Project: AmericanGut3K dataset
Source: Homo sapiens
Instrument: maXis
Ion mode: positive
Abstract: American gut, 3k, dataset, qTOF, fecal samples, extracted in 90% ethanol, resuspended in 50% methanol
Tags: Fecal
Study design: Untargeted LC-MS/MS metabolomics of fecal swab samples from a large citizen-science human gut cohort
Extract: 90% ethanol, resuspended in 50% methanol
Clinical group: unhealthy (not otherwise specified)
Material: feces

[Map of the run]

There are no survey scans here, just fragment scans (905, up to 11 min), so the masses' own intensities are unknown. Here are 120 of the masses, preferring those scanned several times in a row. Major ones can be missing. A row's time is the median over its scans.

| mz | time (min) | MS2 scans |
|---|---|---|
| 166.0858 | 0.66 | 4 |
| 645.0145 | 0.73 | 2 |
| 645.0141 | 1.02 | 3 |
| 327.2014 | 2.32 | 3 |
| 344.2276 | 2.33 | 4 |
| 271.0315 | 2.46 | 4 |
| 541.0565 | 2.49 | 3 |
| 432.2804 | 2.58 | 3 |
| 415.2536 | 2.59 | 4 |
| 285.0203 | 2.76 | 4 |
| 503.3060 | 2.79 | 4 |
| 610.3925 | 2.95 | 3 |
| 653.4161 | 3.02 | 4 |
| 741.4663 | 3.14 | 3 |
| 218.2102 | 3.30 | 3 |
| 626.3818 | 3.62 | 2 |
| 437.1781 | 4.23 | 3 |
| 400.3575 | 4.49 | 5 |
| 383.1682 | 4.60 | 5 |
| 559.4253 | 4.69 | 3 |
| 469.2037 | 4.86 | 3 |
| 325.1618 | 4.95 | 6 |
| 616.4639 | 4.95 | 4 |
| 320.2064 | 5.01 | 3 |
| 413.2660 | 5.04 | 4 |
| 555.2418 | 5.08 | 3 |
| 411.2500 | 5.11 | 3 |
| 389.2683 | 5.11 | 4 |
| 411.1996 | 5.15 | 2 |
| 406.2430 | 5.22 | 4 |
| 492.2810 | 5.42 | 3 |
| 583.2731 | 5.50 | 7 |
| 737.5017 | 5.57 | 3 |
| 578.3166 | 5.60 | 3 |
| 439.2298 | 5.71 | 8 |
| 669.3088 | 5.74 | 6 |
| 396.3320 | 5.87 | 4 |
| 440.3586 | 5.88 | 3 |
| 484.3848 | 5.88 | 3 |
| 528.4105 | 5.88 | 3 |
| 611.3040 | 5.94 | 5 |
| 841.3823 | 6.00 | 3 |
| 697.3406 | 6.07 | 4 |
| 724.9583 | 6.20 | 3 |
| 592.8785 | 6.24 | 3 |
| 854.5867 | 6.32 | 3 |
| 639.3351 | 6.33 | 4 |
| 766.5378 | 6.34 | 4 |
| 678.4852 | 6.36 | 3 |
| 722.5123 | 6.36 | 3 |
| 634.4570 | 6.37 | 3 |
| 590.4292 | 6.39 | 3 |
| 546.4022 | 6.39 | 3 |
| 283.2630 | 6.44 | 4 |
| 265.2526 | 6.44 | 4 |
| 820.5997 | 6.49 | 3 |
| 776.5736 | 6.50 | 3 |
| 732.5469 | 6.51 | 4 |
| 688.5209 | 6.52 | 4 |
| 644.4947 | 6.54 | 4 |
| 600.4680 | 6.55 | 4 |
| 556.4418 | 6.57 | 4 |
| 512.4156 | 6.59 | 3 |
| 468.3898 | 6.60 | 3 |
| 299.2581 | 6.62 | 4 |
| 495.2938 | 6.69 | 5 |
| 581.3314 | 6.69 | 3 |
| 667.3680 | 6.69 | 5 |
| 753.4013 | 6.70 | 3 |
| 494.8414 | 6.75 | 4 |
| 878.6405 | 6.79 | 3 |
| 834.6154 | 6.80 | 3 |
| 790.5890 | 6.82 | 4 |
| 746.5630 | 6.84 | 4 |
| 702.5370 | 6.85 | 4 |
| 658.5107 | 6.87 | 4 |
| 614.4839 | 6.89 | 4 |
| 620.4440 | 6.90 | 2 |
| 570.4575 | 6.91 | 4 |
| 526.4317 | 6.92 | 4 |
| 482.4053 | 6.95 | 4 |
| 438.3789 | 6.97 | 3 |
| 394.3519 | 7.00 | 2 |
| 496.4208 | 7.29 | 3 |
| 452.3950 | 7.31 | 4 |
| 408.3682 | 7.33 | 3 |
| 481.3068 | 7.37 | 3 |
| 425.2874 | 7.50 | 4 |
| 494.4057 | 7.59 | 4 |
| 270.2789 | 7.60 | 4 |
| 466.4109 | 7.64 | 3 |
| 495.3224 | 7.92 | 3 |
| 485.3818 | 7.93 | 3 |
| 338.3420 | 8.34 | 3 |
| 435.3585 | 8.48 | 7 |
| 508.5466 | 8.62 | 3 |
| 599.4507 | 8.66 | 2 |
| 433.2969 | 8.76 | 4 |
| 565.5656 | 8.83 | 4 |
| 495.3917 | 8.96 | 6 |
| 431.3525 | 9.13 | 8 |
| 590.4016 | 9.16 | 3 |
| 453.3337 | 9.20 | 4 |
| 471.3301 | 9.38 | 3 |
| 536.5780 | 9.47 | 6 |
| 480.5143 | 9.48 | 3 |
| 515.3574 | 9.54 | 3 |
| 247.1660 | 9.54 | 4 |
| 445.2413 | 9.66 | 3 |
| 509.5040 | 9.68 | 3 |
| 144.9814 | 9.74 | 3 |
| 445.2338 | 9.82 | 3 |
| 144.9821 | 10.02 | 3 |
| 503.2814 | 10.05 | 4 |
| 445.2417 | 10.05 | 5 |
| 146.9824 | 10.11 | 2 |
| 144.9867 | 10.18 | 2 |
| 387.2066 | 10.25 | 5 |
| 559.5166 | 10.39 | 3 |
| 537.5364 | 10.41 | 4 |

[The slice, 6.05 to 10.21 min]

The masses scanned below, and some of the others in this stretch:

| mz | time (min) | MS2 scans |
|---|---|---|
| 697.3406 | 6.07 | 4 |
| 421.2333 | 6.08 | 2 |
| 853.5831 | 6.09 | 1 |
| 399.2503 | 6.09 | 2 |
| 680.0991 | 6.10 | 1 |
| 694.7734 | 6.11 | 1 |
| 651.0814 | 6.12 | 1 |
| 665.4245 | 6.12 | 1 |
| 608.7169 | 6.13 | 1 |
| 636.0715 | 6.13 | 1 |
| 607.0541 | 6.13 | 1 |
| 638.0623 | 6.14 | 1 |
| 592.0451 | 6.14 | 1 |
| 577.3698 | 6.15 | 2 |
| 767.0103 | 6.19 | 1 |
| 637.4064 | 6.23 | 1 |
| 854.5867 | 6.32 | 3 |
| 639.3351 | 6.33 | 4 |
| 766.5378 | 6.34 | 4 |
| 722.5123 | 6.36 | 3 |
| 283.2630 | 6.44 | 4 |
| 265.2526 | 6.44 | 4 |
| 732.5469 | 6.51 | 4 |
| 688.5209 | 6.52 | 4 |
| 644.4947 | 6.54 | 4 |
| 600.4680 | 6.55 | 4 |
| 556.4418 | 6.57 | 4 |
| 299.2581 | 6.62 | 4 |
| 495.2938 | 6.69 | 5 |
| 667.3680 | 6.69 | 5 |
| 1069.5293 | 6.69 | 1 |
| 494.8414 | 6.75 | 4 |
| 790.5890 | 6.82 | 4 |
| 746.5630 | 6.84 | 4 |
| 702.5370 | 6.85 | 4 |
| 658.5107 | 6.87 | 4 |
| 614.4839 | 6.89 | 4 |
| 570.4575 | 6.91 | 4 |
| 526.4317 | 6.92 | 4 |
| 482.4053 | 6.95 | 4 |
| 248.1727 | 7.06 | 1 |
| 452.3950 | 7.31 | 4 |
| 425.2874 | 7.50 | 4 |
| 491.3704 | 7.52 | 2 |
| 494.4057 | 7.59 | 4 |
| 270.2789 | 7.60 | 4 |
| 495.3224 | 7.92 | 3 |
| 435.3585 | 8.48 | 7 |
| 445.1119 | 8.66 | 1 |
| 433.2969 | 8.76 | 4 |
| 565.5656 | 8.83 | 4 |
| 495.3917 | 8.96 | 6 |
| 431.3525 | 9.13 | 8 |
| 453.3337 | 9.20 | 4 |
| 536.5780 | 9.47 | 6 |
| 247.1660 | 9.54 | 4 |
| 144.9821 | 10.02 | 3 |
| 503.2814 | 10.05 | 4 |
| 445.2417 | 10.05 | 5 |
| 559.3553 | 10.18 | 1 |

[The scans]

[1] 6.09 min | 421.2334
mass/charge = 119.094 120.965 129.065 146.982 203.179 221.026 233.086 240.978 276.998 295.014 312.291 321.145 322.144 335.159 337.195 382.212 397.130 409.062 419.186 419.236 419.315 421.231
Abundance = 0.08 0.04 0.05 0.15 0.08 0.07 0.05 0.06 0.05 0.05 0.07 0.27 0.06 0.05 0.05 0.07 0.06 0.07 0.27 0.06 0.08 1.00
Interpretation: [M+Na]+ of C18H39O7P; best candidate, uncertain: Tri(butoxyethyl)phosphate, CCCCOCCOP(=O)(OCCOCCCC)OCCOCCCC.

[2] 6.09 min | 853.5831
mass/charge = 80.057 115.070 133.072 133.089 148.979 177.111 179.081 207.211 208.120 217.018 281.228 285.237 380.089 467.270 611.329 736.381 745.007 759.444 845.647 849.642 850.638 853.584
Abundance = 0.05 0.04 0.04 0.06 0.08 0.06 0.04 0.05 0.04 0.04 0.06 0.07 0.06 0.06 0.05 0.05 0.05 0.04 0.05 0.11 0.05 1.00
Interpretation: Tentative composition C42H86NaO15+. Another ion of the same compound would help confirm this.

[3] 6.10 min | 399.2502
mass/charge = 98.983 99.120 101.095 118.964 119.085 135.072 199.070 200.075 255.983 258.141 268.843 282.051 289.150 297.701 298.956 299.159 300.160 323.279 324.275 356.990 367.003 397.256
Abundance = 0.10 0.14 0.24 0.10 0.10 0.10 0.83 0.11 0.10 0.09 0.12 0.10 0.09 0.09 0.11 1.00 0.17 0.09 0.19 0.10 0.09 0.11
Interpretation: Elutes with scan 1, and the two masses fit one molecule, C18H39O7P, as [M+Na]+ there and [M+H]+ here. Likely Tri(butoxyethyl)phosphate, CCCCOCCOP(=O)(OCCOCCCC)OCCOCCCC or a close isomer (C18H39O7P, [M+H]+). Much of the strong signal is not assigned to this ion.

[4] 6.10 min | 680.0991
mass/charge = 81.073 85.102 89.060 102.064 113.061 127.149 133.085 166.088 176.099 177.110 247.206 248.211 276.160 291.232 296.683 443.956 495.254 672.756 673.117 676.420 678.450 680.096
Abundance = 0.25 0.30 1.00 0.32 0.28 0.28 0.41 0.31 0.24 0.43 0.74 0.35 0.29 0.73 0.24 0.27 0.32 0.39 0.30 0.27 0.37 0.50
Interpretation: Fragments with one fitting formula: 89.060 C4H9O2+, 85.102 C6H13+. Often a marker: 89.060 (polyethylene glycol unit); isomers are possible.

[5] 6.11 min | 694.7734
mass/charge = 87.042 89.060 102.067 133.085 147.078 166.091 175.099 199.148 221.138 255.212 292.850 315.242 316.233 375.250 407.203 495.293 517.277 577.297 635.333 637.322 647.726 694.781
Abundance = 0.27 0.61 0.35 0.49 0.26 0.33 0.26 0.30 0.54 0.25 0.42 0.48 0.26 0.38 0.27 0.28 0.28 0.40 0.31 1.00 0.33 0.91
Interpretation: Fragments with one fitting formula: 89.060 C4H9O2+. Often a marker: 89.060 (polyethylene glycol unit); isomers are possible.

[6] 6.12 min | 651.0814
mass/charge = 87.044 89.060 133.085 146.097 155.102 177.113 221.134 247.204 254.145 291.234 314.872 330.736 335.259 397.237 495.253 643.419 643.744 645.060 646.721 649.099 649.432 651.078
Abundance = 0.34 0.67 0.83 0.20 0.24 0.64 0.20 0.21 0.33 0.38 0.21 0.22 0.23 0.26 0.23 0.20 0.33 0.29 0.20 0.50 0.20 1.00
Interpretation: Fragments with one fitting formula: 146.097 C10H12N+, 89.060 C4H9O2+, 87.044 C4H7O2+. Often a marker: 89.060 (polyethylene glycol unit); isomers are possible.

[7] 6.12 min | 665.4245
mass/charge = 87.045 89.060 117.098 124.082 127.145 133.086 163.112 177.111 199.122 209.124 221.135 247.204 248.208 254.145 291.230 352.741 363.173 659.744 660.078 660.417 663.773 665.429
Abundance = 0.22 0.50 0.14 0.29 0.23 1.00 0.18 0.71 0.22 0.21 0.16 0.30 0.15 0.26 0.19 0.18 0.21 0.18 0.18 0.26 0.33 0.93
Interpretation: Fragments with one fitting formula: 163.112 C11H15O+, 133.086 C6H13O3+, 89.060 C4H9O2+, 87.045 C4H7O2+. Often a marker: 133.086 (polyethylene glycol unit), 89.060 (polyethylene glycol unit); isomers are possible.

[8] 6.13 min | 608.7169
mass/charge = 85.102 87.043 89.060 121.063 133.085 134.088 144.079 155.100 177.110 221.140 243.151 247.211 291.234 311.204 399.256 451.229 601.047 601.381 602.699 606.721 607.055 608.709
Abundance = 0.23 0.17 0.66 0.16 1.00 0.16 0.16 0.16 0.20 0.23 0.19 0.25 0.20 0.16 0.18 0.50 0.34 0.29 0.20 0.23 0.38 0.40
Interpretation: Fragments with one fitting formula: 89.060 C4H9O2+, 87.043 C4H7O2+, 85.102 C6H13+. Often a marker: 89.060 (polyethylene glycol unit); isomers are possible.

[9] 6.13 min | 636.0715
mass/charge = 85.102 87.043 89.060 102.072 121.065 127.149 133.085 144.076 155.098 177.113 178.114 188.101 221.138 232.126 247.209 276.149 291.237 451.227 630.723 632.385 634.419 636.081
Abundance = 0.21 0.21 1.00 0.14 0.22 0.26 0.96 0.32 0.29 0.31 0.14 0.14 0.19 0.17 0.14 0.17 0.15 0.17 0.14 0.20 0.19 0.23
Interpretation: Fragments with one fitting formula: 127.149 C9H19+, 89.060 C4H9O2+, 87.043 C4H7O2+, 85.102 C6H13+. Often a marker: 89.060 (polyethylene glycol unit); isomers are possible.

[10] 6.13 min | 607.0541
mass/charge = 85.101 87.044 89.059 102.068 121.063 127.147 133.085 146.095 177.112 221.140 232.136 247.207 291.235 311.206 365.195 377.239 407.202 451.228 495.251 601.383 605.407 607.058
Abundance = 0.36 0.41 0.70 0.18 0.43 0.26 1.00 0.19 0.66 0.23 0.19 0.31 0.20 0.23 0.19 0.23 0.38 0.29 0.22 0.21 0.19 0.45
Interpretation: Fragments with one fitting formula: 146.095 C10H12N+, 127.147 C9H19+, 89.059 C4H9O2+, 87.044 C4H7O2+, 85.101 C6H13+. Often a marker: 89.059 (polyethylene glycol unit); isomers are possible.

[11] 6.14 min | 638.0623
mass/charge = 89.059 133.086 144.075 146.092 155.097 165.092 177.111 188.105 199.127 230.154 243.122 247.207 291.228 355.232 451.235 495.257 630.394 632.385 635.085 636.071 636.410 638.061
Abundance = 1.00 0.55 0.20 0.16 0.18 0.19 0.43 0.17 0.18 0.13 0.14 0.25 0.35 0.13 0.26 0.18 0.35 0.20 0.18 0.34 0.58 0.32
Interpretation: Fragments with one fitting formula: 89.059 C4H9O2+. Often a marker: 89.059 (polyethylene glycol unit); isomers are possible.

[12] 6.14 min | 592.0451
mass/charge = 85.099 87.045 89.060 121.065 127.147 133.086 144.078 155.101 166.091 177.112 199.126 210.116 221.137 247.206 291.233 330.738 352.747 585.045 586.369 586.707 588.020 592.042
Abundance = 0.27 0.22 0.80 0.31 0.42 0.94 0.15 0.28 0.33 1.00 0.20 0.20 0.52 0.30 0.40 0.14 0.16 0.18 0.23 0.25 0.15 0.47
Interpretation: Fragments with one fitting formula: 133.086 C6H13O3+, 121.065 C8H9O+, 89.060 C4H9O2+, 87.045 C4H7O2+. Often a marker: 133.086 (polyethylene glycol unit), 89.060 (polyethylene glycol unit); isomers are possible.

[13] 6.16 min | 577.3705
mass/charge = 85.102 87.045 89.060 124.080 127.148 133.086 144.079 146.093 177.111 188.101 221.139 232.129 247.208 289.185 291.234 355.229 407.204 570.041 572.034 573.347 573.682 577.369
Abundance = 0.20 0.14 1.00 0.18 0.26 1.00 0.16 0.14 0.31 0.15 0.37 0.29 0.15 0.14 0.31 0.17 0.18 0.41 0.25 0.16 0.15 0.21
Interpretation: Fragments with one fitting formula: 127.148 C9H19+, 89.060 C4H9O2+, 87.045 C4H7O2+, 85.102 C6H13+. Often a marker: 89.060 (polyethylene glycol unit); isomers are possible.

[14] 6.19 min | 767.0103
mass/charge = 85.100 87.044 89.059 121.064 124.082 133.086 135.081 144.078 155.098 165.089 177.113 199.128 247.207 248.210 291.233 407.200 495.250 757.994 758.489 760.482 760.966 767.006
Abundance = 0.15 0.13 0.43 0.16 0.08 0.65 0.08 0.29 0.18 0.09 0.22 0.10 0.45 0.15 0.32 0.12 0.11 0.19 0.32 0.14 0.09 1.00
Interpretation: Fragments with one fitting formula: 135.081 C9H11O+, 133.086 C6H13O3+, 89.059 C4H9O2+, 87.044 C4H7O2+, 85.100 C6H13+. Often a marker: 133.086 (polyethylene glycol unit), 89.059 (polyethylene glycol unit); isomers are possible.

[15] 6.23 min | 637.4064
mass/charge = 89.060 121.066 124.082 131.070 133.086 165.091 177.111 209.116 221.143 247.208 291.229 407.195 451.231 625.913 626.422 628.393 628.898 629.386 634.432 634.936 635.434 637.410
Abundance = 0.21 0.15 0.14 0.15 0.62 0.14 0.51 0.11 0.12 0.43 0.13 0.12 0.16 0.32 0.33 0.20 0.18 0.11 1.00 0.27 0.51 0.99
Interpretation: Fragments with one fitting formula: 133.086 C6H13O3+, 89.060 C4H9O2+. Often a marker: 133.086 (polyethylene glycol unit), 89.060 (polyethylene glycol unit); isomers are possible.

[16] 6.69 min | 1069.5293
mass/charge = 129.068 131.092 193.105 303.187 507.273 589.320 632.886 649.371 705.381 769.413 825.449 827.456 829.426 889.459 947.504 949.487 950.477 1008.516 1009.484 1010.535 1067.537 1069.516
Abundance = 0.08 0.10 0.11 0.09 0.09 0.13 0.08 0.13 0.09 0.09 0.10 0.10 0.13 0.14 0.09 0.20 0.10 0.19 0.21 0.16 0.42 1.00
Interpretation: Unknown.

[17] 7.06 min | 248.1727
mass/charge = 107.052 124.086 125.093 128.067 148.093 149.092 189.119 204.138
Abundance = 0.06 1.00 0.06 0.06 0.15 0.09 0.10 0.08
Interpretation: Tentative composition C16H23O2+. What was isolated is the M+1 isotope of that ion.

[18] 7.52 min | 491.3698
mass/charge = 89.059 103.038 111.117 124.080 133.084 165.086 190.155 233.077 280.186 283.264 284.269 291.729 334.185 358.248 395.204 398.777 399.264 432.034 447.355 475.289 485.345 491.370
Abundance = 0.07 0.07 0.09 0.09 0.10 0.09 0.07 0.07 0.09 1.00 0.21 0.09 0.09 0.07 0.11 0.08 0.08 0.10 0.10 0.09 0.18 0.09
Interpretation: Tentative composition C30H51O5+. This scan alone may not settle the call.
Peak formulas, by exact mass: 103.038: C4H7O3+; 111.117: C8H15+; 283.264: C18H35O2+; 491.370: C30H51O5+ (precursor)

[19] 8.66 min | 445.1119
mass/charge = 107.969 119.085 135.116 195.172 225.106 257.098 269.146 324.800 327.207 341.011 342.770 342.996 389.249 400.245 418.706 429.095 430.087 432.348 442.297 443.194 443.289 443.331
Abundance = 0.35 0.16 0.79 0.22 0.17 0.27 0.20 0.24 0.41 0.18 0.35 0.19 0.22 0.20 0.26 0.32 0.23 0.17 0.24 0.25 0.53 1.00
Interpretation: Fragments with one fitting formula: 135.116 C10H15+, 119.085 C9H11+.

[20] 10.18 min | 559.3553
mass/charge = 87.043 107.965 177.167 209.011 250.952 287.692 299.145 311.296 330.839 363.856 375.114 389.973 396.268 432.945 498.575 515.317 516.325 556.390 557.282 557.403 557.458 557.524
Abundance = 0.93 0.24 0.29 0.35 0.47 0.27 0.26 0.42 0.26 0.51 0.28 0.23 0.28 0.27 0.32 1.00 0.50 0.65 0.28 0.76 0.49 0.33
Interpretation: Fragments with one fitting formula: 87.043 C4H7O2+.

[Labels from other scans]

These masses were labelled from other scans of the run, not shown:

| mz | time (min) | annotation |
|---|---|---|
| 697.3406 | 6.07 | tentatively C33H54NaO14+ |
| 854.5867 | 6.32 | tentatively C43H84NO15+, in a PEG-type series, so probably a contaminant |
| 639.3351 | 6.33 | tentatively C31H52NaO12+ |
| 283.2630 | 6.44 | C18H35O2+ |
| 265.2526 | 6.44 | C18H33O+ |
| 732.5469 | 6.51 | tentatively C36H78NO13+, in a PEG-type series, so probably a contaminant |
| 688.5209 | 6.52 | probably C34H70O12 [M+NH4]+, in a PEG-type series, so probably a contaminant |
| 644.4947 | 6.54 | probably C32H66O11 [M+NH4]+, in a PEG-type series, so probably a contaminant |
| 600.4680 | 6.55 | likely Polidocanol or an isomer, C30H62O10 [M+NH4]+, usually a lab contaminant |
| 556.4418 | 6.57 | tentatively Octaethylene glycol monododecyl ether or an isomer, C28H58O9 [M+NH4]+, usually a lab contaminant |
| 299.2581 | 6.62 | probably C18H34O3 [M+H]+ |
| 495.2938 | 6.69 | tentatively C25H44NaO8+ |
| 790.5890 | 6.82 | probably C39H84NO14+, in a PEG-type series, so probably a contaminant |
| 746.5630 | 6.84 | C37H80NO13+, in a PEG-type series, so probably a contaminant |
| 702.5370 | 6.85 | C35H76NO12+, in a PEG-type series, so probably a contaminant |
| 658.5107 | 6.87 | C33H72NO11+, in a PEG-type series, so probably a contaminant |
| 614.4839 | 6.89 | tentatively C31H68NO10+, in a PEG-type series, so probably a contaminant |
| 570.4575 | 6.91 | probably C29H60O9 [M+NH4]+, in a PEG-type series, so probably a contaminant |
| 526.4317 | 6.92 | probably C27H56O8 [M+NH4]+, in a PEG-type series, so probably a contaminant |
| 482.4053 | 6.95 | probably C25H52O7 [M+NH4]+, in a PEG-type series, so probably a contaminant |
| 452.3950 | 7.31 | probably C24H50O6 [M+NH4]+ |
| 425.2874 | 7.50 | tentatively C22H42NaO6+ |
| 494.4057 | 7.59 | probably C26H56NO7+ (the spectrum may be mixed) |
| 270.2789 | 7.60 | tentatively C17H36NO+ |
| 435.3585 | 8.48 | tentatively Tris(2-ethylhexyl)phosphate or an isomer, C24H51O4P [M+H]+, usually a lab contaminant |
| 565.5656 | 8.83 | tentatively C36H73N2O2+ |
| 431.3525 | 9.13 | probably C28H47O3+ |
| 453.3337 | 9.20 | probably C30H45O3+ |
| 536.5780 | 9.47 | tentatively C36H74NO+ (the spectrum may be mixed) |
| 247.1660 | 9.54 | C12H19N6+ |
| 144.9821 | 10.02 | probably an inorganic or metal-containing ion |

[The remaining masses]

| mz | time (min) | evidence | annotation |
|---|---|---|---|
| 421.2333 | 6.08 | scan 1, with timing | probably [M+Na]+ of the molecule that gives 399.2503 (likely Tri(butoxyethyl)phosphate or an isomer), usually a lab contaminant |
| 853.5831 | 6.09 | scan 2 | tentatively C42H86NaO15+ |
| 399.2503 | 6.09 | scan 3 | likely Tri(butoxyethyl)phosphate or an isomer, C18H39O7P [M+H]+ (the spectrum may be mixed), usually a lab contaminant |
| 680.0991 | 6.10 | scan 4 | unknown |
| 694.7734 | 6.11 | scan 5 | unknown |
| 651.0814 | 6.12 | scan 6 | unknown |
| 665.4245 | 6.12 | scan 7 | unknown |
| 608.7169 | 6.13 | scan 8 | unknown |
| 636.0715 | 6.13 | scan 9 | unknown |
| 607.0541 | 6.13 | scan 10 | unknown |
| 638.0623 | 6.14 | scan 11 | unknown |
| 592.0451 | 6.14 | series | probably a PEG-type polymer or detergent, in a series with steps of C2H4O |
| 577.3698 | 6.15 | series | probably a PEG-type polymer or detergent, in a series with steps of C2H4O |
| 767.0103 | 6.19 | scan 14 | unknown |
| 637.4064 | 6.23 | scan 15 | unknown |
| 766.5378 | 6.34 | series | probably a PEG-type polymer or detergent, in a series with steps of C2H4O |
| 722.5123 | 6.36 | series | probably a PEG-type polymer or detergent, in a series with steps of C2H4O |
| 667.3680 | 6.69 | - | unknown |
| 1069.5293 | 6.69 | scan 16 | unknown |
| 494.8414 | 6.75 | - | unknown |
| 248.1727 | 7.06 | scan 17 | perhaps an isotope peak of C16H23O2+ |
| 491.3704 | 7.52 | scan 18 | tentatively C30H51O5+ |
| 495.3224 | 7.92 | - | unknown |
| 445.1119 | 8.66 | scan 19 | unknown |
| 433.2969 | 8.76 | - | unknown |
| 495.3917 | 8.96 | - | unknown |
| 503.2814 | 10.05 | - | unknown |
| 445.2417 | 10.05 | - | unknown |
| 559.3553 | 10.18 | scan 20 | unknown |

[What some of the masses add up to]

- At 6.09 min, 2 masses probably come from one molecule, likely Tri(butoxyethyl)phosphate or an isomer (C18H39O7P), usually a lab contaminant: 399.2503 [M+H]+ and 421.2333 [M+Na]+.